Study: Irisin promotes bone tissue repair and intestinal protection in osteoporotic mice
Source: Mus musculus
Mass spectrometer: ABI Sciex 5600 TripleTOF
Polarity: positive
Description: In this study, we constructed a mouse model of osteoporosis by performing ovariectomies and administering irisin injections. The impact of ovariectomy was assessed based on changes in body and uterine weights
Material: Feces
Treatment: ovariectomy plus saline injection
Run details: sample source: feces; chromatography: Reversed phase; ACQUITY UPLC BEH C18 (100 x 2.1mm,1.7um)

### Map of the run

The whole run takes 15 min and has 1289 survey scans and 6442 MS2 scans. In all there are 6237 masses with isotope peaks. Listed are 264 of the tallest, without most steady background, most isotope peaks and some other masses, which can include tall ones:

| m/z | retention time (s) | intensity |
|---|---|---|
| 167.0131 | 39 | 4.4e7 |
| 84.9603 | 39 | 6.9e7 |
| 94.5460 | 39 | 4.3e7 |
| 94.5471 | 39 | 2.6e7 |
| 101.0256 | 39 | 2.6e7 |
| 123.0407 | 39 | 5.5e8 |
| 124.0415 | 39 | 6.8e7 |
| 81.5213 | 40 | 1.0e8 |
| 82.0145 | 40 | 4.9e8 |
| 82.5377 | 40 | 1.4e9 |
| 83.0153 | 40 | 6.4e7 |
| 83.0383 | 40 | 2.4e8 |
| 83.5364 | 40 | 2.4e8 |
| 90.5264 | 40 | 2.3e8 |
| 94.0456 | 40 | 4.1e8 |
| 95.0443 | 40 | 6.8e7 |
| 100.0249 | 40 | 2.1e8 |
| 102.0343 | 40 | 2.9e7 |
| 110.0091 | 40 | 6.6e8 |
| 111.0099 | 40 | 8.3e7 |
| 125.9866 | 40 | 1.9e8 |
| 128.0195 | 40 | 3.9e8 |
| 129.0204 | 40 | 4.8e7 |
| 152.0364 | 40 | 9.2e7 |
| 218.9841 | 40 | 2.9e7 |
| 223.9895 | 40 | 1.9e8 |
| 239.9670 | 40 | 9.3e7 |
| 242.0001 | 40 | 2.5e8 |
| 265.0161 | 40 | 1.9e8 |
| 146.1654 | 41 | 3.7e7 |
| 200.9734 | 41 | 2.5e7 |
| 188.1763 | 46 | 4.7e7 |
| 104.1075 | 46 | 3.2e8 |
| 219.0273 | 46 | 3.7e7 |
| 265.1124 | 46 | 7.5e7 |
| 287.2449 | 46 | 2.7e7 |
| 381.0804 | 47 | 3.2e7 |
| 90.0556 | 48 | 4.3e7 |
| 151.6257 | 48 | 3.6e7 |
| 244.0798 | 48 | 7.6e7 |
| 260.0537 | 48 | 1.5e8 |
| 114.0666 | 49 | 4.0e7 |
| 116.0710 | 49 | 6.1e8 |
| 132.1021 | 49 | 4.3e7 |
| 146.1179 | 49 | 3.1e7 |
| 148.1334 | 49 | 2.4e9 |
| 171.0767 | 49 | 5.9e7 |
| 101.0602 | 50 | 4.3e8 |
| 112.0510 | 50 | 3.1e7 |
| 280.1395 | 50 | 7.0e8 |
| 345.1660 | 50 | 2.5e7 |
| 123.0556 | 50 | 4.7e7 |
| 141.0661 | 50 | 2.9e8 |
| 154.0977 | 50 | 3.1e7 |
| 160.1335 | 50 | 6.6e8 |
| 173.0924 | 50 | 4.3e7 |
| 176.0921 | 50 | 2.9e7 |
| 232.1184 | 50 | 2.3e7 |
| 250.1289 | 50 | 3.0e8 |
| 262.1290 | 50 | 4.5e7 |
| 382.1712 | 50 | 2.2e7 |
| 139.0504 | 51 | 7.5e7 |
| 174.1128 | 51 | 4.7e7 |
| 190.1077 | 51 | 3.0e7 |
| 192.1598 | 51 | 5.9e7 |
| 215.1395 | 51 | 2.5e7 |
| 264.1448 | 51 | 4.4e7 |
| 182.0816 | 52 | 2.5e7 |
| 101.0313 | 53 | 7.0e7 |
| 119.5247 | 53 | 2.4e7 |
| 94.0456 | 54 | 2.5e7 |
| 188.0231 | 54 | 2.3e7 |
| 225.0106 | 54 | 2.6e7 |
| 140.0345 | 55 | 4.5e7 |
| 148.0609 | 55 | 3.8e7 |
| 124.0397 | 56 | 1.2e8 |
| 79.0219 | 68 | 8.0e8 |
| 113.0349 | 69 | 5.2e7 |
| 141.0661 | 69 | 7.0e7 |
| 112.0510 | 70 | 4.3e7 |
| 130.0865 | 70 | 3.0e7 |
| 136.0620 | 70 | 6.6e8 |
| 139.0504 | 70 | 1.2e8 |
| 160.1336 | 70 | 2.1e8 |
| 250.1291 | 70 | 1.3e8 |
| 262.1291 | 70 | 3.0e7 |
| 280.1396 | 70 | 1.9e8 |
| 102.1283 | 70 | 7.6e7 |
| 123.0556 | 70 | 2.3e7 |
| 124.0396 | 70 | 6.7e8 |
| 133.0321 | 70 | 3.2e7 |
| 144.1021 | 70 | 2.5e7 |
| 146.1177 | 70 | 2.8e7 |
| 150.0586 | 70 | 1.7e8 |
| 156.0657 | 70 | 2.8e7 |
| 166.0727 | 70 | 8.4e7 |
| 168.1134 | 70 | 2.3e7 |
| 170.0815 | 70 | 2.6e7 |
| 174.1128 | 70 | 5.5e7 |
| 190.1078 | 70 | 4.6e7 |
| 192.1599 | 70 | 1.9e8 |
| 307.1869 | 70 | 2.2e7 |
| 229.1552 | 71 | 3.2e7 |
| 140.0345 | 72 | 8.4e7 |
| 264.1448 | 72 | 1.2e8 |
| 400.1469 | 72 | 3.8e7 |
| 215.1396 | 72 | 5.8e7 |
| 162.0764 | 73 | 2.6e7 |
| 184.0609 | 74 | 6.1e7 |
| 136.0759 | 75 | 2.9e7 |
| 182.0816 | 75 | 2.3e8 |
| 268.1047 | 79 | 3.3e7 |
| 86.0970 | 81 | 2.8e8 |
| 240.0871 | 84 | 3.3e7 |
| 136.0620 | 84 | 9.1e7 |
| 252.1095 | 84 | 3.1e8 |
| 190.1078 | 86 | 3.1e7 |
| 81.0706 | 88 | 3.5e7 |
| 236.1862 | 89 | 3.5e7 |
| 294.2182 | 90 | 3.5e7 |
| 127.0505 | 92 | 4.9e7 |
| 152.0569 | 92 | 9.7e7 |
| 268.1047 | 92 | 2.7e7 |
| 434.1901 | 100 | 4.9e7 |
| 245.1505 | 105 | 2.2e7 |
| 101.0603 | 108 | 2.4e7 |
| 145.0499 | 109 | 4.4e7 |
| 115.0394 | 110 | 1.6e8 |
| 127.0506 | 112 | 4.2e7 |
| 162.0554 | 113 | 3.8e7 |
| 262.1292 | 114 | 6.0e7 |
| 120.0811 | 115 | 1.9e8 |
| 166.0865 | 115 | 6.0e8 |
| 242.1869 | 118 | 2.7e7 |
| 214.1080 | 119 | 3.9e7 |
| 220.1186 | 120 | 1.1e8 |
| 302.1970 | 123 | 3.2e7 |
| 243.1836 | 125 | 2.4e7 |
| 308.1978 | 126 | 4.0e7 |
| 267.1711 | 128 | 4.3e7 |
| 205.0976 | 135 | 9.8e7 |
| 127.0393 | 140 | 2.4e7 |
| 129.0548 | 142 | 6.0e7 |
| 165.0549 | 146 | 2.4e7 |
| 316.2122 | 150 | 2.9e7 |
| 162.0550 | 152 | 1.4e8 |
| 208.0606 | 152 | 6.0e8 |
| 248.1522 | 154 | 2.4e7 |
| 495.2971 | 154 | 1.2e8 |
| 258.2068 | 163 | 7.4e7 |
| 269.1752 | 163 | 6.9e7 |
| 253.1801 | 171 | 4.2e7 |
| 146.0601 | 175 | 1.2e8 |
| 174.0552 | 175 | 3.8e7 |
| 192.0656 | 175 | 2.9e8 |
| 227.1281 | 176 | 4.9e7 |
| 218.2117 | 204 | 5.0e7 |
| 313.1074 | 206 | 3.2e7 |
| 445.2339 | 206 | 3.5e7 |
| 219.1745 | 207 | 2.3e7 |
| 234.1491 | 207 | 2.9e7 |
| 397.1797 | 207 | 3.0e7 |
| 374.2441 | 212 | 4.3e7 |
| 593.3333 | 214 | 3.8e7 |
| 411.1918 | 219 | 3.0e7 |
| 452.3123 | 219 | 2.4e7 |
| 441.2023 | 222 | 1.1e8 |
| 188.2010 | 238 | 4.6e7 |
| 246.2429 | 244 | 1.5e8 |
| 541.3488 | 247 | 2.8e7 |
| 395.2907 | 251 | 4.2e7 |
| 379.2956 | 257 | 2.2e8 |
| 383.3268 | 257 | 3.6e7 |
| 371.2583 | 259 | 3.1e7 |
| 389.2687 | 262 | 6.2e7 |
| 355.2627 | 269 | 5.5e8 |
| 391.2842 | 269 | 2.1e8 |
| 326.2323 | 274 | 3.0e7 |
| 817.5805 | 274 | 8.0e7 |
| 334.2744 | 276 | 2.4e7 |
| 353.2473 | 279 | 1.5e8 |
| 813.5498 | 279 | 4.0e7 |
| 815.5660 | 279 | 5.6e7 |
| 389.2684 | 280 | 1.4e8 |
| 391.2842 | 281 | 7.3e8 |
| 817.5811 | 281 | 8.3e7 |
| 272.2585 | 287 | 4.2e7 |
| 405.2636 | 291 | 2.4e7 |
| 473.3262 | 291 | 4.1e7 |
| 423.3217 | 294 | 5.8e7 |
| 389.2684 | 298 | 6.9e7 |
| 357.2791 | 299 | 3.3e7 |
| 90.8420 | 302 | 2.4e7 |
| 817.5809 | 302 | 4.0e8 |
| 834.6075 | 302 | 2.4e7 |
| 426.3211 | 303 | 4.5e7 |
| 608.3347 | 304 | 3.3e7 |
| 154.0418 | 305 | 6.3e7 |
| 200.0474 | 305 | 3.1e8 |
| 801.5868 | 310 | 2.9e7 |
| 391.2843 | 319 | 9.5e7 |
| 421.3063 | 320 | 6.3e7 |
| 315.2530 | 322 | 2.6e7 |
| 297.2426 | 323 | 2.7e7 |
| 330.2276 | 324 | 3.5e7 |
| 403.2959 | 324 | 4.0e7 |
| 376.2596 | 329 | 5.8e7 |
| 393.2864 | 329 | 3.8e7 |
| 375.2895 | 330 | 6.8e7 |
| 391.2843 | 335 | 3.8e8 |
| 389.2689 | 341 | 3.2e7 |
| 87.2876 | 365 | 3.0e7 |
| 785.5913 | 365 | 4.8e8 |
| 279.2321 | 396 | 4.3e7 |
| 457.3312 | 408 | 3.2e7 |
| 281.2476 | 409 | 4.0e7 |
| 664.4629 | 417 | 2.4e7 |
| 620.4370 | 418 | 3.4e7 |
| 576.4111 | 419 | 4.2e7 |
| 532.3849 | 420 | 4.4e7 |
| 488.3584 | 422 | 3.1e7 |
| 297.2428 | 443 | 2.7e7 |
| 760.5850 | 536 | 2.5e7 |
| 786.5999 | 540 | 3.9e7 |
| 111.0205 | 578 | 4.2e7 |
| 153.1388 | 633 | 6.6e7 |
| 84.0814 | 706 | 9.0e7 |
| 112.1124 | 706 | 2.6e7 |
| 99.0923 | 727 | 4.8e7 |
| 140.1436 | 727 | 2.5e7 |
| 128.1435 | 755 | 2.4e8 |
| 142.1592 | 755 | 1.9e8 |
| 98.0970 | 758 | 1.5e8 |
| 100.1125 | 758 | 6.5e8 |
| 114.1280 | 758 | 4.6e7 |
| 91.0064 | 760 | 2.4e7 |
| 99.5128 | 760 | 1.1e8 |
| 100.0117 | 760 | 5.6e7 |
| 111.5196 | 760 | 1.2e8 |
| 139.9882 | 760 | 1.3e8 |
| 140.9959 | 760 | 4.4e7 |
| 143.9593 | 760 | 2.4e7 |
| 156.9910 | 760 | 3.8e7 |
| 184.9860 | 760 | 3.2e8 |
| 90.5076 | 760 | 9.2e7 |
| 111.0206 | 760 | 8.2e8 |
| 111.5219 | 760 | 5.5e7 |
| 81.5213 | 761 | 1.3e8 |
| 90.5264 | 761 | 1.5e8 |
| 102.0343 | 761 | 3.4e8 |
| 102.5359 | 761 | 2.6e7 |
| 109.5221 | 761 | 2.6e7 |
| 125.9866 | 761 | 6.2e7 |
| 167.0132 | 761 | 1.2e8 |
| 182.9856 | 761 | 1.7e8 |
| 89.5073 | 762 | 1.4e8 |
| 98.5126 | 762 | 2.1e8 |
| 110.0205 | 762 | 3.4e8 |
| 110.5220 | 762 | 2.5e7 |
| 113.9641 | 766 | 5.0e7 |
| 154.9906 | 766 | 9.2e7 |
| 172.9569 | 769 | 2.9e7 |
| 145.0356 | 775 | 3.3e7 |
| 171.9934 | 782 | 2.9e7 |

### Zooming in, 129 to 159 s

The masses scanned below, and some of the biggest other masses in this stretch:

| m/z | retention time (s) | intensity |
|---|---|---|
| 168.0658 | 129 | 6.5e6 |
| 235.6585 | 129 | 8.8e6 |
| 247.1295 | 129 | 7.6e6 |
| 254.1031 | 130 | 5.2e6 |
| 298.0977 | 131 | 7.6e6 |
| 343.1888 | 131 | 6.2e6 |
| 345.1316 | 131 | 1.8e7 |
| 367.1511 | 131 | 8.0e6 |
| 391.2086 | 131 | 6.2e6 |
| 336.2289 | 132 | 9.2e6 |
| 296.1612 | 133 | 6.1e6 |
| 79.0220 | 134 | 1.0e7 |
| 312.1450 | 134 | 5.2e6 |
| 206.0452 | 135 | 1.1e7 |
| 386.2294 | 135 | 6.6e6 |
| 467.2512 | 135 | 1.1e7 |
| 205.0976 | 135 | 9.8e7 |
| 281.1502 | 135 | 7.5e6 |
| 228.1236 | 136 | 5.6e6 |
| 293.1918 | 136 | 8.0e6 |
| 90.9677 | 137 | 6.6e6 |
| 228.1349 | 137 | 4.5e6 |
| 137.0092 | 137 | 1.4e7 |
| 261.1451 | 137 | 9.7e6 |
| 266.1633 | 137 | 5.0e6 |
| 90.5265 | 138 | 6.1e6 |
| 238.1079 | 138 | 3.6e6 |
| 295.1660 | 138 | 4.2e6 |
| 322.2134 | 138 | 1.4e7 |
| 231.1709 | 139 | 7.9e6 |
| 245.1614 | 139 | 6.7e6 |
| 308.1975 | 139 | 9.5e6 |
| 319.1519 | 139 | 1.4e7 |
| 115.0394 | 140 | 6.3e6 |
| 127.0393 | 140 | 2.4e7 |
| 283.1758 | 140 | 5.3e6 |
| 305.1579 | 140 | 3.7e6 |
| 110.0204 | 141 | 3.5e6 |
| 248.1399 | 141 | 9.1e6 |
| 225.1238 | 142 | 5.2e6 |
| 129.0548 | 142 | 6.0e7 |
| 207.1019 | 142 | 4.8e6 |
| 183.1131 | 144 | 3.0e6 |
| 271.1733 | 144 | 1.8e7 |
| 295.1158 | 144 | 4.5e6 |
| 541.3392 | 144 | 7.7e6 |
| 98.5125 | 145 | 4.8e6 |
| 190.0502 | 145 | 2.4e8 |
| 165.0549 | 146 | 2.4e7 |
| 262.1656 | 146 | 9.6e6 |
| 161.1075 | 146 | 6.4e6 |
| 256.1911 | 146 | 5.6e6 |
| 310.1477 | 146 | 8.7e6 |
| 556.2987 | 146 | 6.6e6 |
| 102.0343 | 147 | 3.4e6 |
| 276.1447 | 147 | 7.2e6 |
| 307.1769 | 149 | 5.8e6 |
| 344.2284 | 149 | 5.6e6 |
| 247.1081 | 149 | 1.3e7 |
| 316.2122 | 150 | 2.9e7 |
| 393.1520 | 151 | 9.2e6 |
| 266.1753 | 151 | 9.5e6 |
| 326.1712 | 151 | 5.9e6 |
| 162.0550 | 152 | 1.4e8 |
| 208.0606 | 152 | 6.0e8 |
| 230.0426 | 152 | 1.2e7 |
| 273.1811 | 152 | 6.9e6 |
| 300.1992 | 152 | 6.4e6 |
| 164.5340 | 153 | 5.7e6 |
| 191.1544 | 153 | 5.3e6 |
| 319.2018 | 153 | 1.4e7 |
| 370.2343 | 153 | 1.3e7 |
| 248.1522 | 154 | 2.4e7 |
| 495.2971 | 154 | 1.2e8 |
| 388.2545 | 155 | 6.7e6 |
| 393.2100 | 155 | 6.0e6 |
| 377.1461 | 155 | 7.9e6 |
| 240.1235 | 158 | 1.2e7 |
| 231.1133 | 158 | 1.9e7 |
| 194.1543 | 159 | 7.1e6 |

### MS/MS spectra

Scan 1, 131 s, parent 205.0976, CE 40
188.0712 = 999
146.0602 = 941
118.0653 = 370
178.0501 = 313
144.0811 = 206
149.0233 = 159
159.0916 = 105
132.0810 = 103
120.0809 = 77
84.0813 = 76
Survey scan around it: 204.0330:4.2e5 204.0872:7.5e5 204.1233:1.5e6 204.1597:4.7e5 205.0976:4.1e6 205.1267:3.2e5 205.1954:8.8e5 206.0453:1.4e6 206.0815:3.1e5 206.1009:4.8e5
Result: [M+H]+ of C11H12N2O2. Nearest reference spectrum Tryptophan, c12ccccc1c(CC(N)C(=O)O)c[nH]2; the fit is partial, so an isomer is as likely. (Organoheterocyclic compounds > Indoles and derivatives).
Fragment ions: m/z 188.0712 C11H10NO2+; m/z 159.0916 C10H11N2+; m/z 146.0602 C9H8NO+; m/z 144.0811 C10H10N+; m/z 132.0810 C9H10N+; m/z 118.0653 C8H8N+

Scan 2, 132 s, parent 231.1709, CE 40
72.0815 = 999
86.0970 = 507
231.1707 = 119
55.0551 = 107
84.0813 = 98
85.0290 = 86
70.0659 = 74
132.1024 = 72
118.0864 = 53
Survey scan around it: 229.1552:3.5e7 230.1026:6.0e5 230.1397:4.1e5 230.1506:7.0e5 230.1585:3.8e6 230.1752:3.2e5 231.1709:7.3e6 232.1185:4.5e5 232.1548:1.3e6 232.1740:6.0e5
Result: Level 2: ValylIsoleucine | C11H22N2O3 | [M+H]+ | CCC(C)C(NC(=O)C(N)C(C)C)C(=O)O Stereochemistry is not determined. Class: Carboxylic acids and derivatives.
Fragment ions: m/z 231.1707 C11H23N2O3+ precursor; m/z 132.1024 C6H14NO2+; m/z 86.0970 C5H12N+; m/z 84.0813 C5H10N+; m/z 72.0815 C4H10N+; m/z 70.0659 C4H8N+; m/z 55.0551 C4H7+

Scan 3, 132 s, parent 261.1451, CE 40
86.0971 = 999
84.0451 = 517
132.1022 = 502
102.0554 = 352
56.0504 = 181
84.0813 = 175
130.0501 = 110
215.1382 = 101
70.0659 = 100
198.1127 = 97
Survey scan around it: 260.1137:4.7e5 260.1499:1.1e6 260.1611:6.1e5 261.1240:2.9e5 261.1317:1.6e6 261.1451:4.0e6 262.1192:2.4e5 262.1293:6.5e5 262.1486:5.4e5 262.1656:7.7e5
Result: C11H20N2O5, [M+H]+: gamma-Glutamylleucine or an isomer (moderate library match). CC(C)CC(NC(=O)CCC(N)C(=O)O)C(=O)O. Belongs to Organic acids and derivatives > Carboxylic acids and derivatives.
Fragment ions: m/z 198.1127 C10H16NO3+; m/z 132.1022 C6H14NO2+; m/z 130.0501 C5H8NO3+; m/z 102.0554 C4H8NO2+; m/z 86.0971 C5H12N+; m/z 84.0451 C4H6NO+; m/z 56.0504 C3H6N+

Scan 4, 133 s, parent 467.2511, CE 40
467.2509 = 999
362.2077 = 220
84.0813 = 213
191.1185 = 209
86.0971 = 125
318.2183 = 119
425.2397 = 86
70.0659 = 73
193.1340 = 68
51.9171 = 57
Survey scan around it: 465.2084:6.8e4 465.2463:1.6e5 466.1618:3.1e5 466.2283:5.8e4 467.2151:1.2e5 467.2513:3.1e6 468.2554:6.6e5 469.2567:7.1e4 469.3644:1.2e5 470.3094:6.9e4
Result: Best ion formula, uncertain: C22H35N4O7+. (p = 0.66). Class: Carboxylic acids and derivatives.
Fragment ions: m/z 467.2509 C22H35N4O7+ precursor; m/z 425.2397 C20H33N4O6+; m/z 362.2077 C19H28N3O4+; m/z 318.2183 C18H28N3O2+; m/z 193.1340 C11H17N2O+; m/z 191.1185 C11H15N2O+; m/z 86.0971 C5H12N+; m/z 84.0813 C5H10N+; m/z 70.0659 C4H8N+
Ranked candidates for C22H34N4O7 [M+H]+: CC(=O)NC(CCCCN=c1ccn(CCCCC(NC(C)=O)C(=O)O)c(C)c1O)C(=O)O: 11%; not listed: 89%

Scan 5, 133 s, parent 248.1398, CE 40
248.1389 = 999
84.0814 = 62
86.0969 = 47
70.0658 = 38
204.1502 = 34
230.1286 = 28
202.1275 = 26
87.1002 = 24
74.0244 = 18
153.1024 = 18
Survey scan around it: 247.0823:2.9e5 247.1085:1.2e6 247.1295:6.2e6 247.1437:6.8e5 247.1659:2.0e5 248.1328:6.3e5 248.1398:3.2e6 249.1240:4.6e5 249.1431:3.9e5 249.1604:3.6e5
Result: Ion C13H18N3O2+; neutral C13H17N3O2, RDBE 7; structure open.
Fragment ions: m/z 248.1389 C13H18N3O2+ precursor; m/z 230.1286 C13H16N3O+; m/z 204.1502 C12H18N3+; m/z 153.1024 C8H13N2O+; m/z 86.0969 C5H12N+; m/z 84.0814 C5H10N+; m/z 74.0244 C2H4NO2+; m/z 70.0658 C4H8N+

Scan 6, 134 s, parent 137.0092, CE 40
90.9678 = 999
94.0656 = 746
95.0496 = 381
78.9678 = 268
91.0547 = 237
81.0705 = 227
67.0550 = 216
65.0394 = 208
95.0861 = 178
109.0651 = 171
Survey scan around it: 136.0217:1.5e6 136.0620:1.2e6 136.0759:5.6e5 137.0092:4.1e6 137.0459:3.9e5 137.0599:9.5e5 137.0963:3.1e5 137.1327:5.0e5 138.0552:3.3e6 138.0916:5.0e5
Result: Mass differences fit C2H6O to 90.9678. Formula: undetermined. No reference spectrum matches.

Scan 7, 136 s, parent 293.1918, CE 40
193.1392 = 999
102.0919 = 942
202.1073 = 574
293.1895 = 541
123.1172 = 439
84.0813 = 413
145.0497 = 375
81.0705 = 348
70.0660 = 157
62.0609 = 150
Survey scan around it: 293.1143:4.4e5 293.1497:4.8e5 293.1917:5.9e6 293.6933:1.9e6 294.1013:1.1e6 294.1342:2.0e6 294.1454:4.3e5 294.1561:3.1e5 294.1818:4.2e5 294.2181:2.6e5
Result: Small ions: 123.1172 C9H15+, 102.0919 C5H12NO+, 84.0813 C5H10N+, 81.0705 C6H9+, 70.0660 C4H8N+, 62.0609 C2H8NO+. Commonly read as 84.0813 (lysine or pipecolate immonium), 70.0660 (proline immonium), though other structures fit. Formula: undetermined. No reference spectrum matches.

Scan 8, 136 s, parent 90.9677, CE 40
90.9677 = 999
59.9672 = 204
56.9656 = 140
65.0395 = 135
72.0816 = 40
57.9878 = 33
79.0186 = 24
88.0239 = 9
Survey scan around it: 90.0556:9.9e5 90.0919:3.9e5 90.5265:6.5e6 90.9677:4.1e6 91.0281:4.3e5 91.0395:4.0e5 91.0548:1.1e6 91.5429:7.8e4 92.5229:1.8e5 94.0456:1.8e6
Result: Formula: undetermined. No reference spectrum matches. The spectrum may be mixed.

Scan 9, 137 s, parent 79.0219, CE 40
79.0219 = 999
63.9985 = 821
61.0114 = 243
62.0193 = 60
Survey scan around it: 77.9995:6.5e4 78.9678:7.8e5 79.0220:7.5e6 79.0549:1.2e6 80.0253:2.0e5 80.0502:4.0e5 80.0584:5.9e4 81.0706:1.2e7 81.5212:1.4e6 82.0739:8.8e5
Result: Best ion formula, uncertain: C2H7OS+. (p = 0.90).
Fragment ions: m/z 79.0219 C2H7OS+ precursor; m/z 61.0114 C2H5S+
Ranked candidates for C2H6OS [M+H]+: Dimethyl sulfoxide, C[S+](C)[O-]: 27%; 2-Mercaptoethanol, OCCS: 4%; not listed: 69%

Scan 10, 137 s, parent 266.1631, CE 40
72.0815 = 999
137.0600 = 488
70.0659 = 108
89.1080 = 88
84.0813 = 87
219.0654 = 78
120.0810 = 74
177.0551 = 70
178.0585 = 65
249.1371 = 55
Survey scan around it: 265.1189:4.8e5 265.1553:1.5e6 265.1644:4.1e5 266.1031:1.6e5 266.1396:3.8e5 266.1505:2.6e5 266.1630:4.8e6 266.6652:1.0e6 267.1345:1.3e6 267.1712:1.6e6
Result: Small ions: 120.0810 C8H10N+, 89.1080 C4H13N2+, 84.0813 C5H10N+, 72.0815 C4H10N+, 70.0659 C4H8N+. Formula: undetermined. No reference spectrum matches.

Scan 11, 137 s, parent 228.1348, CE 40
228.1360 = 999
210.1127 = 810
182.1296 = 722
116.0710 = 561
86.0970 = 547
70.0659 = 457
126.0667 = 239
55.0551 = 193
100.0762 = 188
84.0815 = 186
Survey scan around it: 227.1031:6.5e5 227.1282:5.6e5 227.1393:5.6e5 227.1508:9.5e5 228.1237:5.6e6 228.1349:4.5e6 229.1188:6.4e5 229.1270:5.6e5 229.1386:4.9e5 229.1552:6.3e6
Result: Likely formula C10H17N3O3 ([M+H]+, ion C10H18N3O3+). A better scan would help confirm this. (p = 0.74) The spectrum may be mixed.
Fragment ions: m/z 228.1360 C10H18N3O3+ precursor; m/z 182.1296 C9H16N3O+; m/z 126.0667 C5H8N3O+; m/z 116.0710 C5H10NO2+; m/z 100.0762 C5H10NO+; m/z 86.0970 C5H12N+; m/z 84.0815 C5H10N+; m/z 70.0659 C4H8N+; m/z 55.0551 C4H7+
Ranked candidates for C10H17N3O3 [M+H]+: CCC(C)C(NC(=O)C=CC(=N)N)C(=O)O (in silico): 15%; not listed: 85%

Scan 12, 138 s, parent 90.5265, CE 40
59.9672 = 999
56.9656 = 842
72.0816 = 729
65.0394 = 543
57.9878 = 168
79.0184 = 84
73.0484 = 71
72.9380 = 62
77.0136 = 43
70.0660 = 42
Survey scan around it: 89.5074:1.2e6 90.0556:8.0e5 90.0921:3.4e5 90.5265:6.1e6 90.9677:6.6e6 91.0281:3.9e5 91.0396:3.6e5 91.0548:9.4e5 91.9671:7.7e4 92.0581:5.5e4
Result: Formula: undetermined. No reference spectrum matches. The spectrum may be mixed.

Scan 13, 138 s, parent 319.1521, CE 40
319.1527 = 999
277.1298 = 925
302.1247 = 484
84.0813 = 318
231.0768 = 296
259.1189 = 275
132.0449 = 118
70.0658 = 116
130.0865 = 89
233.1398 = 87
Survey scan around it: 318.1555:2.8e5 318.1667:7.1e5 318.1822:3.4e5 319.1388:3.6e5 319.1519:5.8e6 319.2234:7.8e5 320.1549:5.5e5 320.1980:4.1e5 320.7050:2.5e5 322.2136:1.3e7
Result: Small ions: 84.0813 C5H10N+, 70.0658 C4H8N+. Commonly read as 84.0813 (lysine or pipecolate immonium), though other structures fit. Formula: undetermined. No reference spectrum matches.

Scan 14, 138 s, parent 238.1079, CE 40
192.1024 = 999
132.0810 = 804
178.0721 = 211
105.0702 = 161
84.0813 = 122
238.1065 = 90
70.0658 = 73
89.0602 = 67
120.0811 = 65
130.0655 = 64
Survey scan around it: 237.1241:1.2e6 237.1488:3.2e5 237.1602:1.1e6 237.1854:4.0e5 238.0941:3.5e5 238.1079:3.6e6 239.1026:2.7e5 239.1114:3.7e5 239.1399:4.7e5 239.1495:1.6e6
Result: Tentatively 2-[(2-methoxyacetyl)amino]-3-phenylpropanoic acid, COCC(=O)NC(Cc1ccccc1)C(=O)O or a related isomer (C12H15NO4, [M+H]+). (p = 0.51). Class: Carboxylic acids and derivatives.
Fragment ions: m/z 238.1065 C12H16NO4+ precursor; m/z 192.1024 C11H14NO2+; m/z 132.0810 C9H10N+; m/z 130.0655 C9H8N+; m/z 120.0811 C8H10N+; m/z 105.0702 C8H9+; m/z 89.0602 C4H9O2+; m/z 84.0813 C5H10N+; m/z 70.0658 C4H8N+
Ranked candidates for C12H15NO4 [M+H]+: 2-[(2-methoxyacetyl)amino]-3-phenylpropanoic acid, COCC(=O)NC(Cc1ccccc1)C(=O)O: 34%; N-lactoyl-phenylalanine, CC(O)C(=O)NC(Cc1ccccc1)C(=O)O: 5%; not listed: 61%

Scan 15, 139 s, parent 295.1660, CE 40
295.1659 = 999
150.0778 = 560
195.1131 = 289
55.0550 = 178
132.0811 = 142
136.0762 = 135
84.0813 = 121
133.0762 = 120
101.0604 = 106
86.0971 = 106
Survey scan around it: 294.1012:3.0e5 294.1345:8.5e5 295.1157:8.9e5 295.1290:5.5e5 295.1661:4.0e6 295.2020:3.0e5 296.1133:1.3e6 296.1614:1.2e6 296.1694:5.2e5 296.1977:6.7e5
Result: Likely formula C15H22N2O4 ([M+H]+, ion C15H23N2O4+). (p = 0.74). Class: Carboxylic acids and derivatives. A better scan would help confirm this.
Fragment ions: m/z 295.1659 C15H23N2O4+ precursor; m/z 195.1131 C10H15N2O2+; m/z 136.0762 C8H10NO+; m/z 133.0762 C8H9N2+; m/z 132.0811 C9H10N+; m/z 101.0604 C5H9O2+; m/z 86.0971 C5H12N+; m/z 84.0813 C5H10N+; m/z 55.0550 C4H7+

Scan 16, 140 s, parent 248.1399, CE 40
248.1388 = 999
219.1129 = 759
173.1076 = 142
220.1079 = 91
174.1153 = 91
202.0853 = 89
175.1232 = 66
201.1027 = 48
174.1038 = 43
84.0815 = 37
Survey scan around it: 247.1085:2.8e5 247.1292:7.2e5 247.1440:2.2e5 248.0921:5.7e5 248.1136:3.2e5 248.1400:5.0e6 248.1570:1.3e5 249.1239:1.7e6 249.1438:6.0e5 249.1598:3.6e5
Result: Mass differences fit C2H5NO2 to 173.1076. Tentative formulas, best first: C13H18N3O2+ 0.79. If right, neutral C13H17N3O2, [M+H]+. If C13H18N3O2+: assigned ions: 220.1079 C11H14N3O2+, 219.1129 C12H15N2O2+, 201.1027 C12H13N2O+, 175.1232 C11H15N2+, 174.1038 C10H12N3+, 173.1076 C11H13N2+, 84.0815 C5H10N+. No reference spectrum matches.

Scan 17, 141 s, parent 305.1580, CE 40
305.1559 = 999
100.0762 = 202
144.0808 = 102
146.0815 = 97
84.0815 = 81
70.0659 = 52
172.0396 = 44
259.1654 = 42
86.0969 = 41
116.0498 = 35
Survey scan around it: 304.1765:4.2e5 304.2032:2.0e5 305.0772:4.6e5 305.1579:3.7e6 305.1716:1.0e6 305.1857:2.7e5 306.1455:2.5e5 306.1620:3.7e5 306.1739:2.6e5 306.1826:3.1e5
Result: Small ions: 146.0815 C6H12NO3+, 100.0762 C5H10NO+, 86.0969 C5H12N+, 84.0815 C5H10N+, 70.0659 C4H8N+. Commonly read as 86.0969 (leucine or isoleucine immonium), 84.0815 (lysine or pipecolate immonium), 70.0659 (proline immonium), though other structures fit. Formula: undetermined. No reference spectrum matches.

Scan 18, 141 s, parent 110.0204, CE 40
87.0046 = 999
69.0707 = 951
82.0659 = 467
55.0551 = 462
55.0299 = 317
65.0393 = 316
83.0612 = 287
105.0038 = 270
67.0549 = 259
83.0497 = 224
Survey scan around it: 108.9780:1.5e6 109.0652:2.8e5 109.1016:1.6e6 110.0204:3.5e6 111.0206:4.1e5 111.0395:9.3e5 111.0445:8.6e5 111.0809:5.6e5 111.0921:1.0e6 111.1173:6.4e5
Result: Small ions: 65.0393 C5H5+. Formula: undetermined. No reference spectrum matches.

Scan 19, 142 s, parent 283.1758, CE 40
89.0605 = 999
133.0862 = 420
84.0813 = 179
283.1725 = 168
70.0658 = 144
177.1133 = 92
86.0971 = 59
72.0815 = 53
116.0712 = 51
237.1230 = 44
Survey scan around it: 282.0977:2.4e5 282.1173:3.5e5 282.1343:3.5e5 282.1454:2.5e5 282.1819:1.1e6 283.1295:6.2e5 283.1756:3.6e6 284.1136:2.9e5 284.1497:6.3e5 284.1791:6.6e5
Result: Small ions: 116.0712 C5H10NO2+, 89.0605 C4H9O2+, 86.0971 C5H12N+, 84.0813 C5H10N+, 72.0815 C4H10N+, 70.0658 C4H8N+. Commonly read as 89.0605 (polyethylene glycol unit), 84.0813 (lysine or pipecolate immonium), though other structures fit. Tentative formulas, best first: C13H23N4O3+ 0.11. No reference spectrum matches.

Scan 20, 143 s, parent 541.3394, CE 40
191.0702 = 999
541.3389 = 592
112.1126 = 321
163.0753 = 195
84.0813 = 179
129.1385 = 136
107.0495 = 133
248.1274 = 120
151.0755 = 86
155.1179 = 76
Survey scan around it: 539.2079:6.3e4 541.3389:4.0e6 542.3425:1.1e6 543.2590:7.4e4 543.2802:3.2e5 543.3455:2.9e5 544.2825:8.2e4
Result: Likely formula C30H44N4O5 ([M+H]+, ion C30H45N4O5+). (p = 0.90).
Fragment ions: m/z 541.3389 C30H45N4O5+ precursor; m/z 248.1274 C12H16N4O2+•; m/z 191.0702 C11H11O3+; m/z 163.0753 C10H11O2+; m/z 155.1179 C8H15N2O+; m/z 151.0755 C9H11O2+; m/z 129.1385 C7H17N2+; m/z 112.1126 C7H14N+; m/z 107.0495 C7H7O+; m/z 84.0813 C5H10N+

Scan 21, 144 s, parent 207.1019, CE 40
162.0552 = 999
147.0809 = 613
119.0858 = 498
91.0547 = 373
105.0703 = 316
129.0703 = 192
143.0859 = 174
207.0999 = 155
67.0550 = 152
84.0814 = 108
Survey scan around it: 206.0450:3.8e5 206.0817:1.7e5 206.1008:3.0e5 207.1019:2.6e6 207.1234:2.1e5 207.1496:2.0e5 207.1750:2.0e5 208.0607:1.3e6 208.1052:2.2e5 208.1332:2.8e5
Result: Mass differences fit C2H4O2 to 147.0809, CH2O2 + H2O to 143.0859. Small ions: 143.0859 C11H11+, 129.0703 C10H9+, 119.0858 C9H11+, 105.0703 C8H9+, 91.0547 C7H7+, 84.0814 C5H10N+, 67.0550 C5H7+. Commonly read as 91.0547 (benzyl or tropylium), though other structures fit. Formula: undetermined. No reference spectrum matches.

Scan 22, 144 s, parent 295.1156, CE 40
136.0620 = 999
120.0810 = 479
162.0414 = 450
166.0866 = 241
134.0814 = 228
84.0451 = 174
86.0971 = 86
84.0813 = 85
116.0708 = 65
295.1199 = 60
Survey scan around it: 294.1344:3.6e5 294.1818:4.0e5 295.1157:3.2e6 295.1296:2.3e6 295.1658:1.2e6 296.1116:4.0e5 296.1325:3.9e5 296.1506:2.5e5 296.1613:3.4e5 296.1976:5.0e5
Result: Best ion formula, uncertain: C11H15N6O4+. (p = 0.65) The spectrum may be mixed.
Fragment ions: m/z 162.0414 C6H4N5O+; m/z 134.0814 C5H12NO3+; m/z 120.0810 C8H10N+; m/z 116.0708 C5H10NO2+; m/z 86.0971 C5H12N+; m/z 84.0813 C5H10N+; m/z 84.0451 C4H6NO+

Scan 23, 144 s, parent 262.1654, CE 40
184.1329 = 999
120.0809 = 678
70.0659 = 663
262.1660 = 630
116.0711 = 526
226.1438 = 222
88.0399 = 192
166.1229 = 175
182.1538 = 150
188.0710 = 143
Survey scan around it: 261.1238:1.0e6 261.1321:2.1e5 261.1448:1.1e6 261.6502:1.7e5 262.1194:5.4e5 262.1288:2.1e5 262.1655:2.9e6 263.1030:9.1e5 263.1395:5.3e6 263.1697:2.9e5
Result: Likely formula C12H23NO5 ([M+H]+, ion C12H24NO5+). (p = 0.89).
Fragment ions: m/z 262.1660 C12H24NO5+ precursor; m/z 226.1438 C12H20NO3+; m/z 184.1329 C10H18NO2+; m/z 182.1538 C11H20NO+; m/z 166.1229 C10H16NO+; m/z 120.0809 C8H10N+; m/z 116.0711 C5H10NO2+; m/z 88.0399 C3H6NO2+; m/z 70.0659 C4H8N+

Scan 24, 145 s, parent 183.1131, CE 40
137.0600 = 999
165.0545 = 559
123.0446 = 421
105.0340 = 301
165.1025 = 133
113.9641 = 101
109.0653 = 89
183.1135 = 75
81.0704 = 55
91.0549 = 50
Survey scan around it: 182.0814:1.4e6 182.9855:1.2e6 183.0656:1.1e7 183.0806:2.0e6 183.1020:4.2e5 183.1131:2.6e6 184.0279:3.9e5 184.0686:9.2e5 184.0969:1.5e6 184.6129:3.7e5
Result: Best ion formula, uncertain: C9H15N2O2+. (p = 0.82) The spectrum may be mixed.
Fragment ions: m/z 183.1135 C9H15N2O2+ precursor; m/z 165.1025 C9H13N2O+; m/z 137.0600 C8H9O2+; m/z 123.0446 C7H7O2+; m/z 109.0653 C7H9O+; m/z 105.0340 C7H5O+; m/z 91.0549 C7H7+; m/z 81.0704 C6H9+

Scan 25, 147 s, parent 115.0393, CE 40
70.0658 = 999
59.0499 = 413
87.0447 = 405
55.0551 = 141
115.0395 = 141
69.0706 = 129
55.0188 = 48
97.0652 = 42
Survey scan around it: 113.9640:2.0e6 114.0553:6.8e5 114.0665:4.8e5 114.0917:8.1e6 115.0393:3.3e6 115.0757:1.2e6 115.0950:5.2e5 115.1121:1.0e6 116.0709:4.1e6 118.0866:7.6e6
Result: Mass differences fit CO to 87.0447. Small ions: 87.0447 C4H7O2+, 59.0499 C3H7O+, 55.0551 C4H7+. Formula: undetermined. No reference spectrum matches.

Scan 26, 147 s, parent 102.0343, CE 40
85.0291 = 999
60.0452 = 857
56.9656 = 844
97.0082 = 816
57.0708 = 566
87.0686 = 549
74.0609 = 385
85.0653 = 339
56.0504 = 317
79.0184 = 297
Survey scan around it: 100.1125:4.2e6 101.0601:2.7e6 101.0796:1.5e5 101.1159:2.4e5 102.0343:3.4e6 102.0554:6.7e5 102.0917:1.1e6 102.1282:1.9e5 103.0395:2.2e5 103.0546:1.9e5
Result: Formula: undetermined. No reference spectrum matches.

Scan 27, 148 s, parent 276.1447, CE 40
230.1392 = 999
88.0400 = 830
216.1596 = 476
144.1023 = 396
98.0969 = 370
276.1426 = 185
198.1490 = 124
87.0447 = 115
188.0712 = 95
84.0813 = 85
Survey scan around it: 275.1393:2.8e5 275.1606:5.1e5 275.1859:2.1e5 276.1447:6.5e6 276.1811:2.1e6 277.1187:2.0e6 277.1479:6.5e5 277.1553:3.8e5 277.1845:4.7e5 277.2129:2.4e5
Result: Likely formula C12H21NO6 ([M+H]+, ion C12H22NO6+). (p = 0.95). Class: Carboxylic acids and derivatives.
Fragment ions: m/z 276.1426 C12H22NO6+ precursor; m/z 230.1392 C11H20NO4+; m/z 198.1490 C11H20NO2+; m/z 188.0712 C11H10NO2+; m/z 144.1023 C7H14NO2+; m/z 98.0969 C6H12N+; m/z 88.0400 C3H6NO2+; m/z 87.0447 C4H7O2+; m/z 84.0813 C5H10N+

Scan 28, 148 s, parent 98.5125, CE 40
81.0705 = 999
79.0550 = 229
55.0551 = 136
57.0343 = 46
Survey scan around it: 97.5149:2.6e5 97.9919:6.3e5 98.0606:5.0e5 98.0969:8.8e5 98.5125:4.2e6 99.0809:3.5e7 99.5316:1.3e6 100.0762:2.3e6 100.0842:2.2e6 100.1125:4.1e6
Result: Formula: undetermined. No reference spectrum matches. The spectrum may be mixed.

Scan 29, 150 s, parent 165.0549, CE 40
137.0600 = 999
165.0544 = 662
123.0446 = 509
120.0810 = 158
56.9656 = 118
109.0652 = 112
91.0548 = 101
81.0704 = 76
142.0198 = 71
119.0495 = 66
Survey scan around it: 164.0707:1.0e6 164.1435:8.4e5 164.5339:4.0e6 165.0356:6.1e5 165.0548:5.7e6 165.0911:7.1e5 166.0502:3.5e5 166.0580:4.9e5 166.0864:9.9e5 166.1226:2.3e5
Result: Mass differences fit CO to 137.0600, C2H2O to 123.0446. Tentative formulas, best first: C9H9O3+ 0.91. If C9H9O3+: fragment formulas: 137.0600 C8H9O2+, 123.0446 C7H7O2+, 119.0495 C8H7O+, 109.0652 C7H9O+, 91.0548 C7H7+, 81.0704 C6H9+. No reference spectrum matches. The spectrum may be mixed.

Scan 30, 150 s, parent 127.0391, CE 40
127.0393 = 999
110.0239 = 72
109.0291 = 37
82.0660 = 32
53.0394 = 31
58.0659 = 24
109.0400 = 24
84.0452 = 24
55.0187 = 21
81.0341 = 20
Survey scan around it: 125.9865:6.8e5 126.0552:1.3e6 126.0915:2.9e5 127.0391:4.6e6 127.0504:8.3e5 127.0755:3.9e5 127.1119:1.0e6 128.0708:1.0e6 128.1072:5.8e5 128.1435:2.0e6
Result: Composition C6H7O3+; not identified further.

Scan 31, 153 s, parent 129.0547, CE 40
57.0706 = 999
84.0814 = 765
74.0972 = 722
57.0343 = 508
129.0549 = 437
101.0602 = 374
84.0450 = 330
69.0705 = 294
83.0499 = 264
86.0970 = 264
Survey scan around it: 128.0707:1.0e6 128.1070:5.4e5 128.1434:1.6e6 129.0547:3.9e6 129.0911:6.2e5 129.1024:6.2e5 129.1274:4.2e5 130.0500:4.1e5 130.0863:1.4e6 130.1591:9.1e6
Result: Mass differences fit CO to 101.0602, CH2O2 to 83.0499. Small ions: 101.0602 C5H9O2+, 84.0450 C4H6NO+, 83.0499 C5H7O+, 69.0705 C5H9+, 57.0706 C4H9+, 57.0343 C3H5O+. Commonly read as 84.0450 (glutamate or glutamine fragment), though other structures fit. Formula: undetermined. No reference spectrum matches.

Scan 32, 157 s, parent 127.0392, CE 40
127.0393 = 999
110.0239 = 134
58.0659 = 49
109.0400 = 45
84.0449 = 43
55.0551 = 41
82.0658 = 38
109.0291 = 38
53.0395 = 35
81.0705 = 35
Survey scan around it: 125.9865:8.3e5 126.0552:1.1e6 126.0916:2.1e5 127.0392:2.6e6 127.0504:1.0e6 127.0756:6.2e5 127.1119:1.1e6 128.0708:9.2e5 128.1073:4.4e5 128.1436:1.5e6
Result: Best ion formula, uncertain: C6H7O3+. Possibly formed in the source. The spectrum may be mixed.

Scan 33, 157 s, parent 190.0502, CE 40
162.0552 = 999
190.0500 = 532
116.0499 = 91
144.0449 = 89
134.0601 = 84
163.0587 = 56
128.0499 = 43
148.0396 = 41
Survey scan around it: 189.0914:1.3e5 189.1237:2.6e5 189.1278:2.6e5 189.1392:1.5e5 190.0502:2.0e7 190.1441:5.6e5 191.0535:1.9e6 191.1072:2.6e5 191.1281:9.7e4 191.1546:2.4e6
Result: [M+H]+ of C10H7NO3, probably Kynurenic acid, O=C(O)c1cc(=O)c2ccccc2[nH]1. (p = 0.79). Class: Quinolines and derivatives.
Fragment ions: m/z 190.0500 C10H8NO3+ precursor; m/z 162.0552 C9H8NO2+; m/z 148.0396 C8H6NO2+; m/z 144.0449 C9H6NO+; m/z 134.0601 C8H8NO+; m/z 128.0499 C9H6N+; m/z 116.0499 C8H6N+
Ranked candidates for C10H7NO3 [M+H]+: Kynurenic acid, O=C(O)c1cc(=O)c2ccccc2[nH]1: 79%; 8-hydroxy-2-quinolinecarboxylic acid, O=C(O)c1ccc2cccc(O)c2n1: 5%; not listed: 16%

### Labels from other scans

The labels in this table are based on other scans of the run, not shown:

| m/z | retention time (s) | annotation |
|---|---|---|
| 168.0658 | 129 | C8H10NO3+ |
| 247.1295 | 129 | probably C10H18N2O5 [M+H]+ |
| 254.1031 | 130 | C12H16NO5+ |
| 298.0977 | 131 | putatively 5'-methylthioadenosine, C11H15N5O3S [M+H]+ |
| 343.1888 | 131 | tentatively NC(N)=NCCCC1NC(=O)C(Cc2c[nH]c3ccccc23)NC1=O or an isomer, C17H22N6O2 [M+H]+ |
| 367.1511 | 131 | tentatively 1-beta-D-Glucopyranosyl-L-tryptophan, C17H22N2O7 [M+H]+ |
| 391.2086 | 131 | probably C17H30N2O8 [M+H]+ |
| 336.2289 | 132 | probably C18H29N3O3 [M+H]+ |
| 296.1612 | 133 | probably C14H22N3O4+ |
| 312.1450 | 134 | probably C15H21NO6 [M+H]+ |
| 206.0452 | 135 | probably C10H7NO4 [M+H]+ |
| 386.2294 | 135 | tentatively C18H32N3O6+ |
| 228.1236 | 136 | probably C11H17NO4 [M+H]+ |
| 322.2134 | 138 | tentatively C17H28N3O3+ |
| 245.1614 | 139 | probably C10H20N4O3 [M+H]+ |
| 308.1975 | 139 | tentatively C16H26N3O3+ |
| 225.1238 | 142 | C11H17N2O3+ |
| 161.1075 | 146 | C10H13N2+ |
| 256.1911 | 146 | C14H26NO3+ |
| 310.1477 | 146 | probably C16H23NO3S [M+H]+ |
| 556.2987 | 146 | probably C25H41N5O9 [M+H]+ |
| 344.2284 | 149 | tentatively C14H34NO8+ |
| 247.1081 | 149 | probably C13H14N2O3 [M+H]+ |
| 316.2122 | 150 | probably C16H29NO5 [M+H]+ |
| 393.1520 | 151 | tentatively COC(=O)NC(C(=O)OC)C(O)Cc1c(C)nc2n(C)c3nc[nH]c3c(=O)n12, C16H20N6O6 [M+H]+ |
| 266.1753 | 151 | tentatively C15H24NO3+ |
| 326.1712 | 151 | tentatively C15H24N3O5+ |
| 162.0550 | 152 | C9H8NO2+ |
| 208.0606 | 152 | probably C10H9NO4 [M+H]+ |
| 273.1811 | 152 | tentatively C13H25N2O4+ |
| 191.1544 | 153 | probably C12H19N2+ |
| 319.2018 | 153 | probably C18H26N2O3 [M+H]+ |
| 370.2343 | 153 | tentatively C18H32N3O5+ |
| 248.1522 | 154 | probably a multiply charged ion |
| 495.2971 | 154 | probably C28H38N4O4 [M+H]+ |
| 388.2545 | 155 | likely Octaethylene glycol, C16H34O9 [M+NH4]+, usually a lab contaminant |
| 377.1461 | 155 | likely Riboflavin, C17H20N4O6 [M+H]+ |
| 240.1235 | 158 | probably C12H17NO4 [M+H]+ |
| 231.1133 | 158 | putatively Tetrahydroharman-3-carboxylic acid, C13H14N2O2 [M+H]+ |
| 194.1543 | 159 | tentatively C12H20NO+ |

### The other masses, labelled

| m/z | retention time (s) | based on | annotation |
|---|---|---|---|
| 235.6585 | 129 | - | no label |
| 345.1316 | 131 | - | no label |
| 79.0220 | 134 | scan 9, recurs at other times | tentatively C2H7OS+ (perhaps background, or a peak's tail) |
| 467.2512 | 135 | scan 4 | tentatively C22H35N4O7+ |
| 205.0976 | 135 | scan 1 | tentatively Tryptophan or an isomer, C11H12N2O2 [M+H]+ |
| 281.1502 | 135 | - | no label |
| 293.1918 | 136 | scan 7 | no label |
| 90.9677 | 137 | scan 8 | no label |
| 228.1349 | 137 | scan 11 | probably C10H17N3O3 [M+H]+ (the spectrum may be mixed) |
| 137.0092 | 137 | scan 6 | no label |
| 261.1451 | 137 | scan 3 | tentatively gamma-Glutamylleucine or an isomer, C11H20N2O5 [M+H]+ |
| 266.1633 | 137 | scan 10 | no label |
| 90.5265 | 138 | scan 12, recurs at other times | no label (perhaps background, or a peak's tail) |
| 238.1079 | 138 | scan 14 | tentatively 2-[(2-methoxyacetyl)amino]-3-phenylpropanoic acid or an isomer, C12H15NO4 [M+H]+ |
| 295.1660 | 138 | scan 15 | probably C15H22N2O4 [M+H]+ |
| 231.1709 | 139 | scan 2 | putatively ValylIsoleucine or an isomer, C11H22N2O3 [M+H]+ |
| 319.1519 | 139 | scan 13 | no label |
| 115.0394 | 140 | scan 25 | no label |
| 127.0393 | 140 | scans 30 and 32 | probably C6H7O3+ |
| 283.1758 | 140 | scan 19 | no label |
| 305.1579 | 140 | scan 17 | no label |
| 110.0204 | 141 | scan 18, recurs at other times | no label (perhaps background, or a peak's tail) |
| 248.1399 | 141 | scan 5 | C13H18N3O2+ |
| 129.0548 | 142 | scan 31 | no label |
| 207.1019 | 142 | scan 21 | no label |
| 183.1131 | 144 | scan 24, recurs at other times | tentatively C9H15N2O2+ (the spectrum may be mixed) (perhaps background, or a peak's tail) |
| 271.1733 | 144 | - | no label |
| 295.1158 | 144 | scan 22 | tentatively C11H15N6O4+ (the spectrum may be mixed) |
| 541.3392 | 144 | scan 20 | probably C30H44N4O5 [M+H]+ |
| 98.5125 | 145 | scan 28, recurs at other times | no label (perhaps background, or a peak's tail) |
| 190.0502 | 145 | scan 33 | likely Kynurenic acid, C10H7NO3 [M+H]+ |
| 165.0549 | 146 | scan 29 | no label |
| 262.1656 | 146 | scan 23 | probably C12H23NO5 [M+H]+ |
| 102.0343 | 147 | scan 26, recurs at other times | no label (perhaps background, or a peak's tail) |
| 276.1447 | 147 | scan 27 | probably C12H21NO6 [M+H]+ |
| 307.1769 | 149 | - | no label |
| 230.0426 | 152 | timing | probably [M+Na]+ of the molecule that gives 208.0606 (C10H9NO4) |
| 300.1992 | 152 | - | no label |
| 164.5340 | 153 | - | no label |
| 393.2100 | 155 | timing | probably [M+Na]+ of the molecule that gives 388.2545 (likely Octaethylene glycol), usually a lab contaminant |

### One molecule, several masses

- At 152 s, 2 masses probably come from one molecule, C10H9NO4: 208.0606 [M+H]+ and 230.0426 [M+Na]+.
- At 155 s, 2 masses probably come from one molecule, likely Octaethylene glycol (C16H34O9), usually a lab contaminant: 388.2545 [M+NH4]+ and 393.2100 [M+Na]+.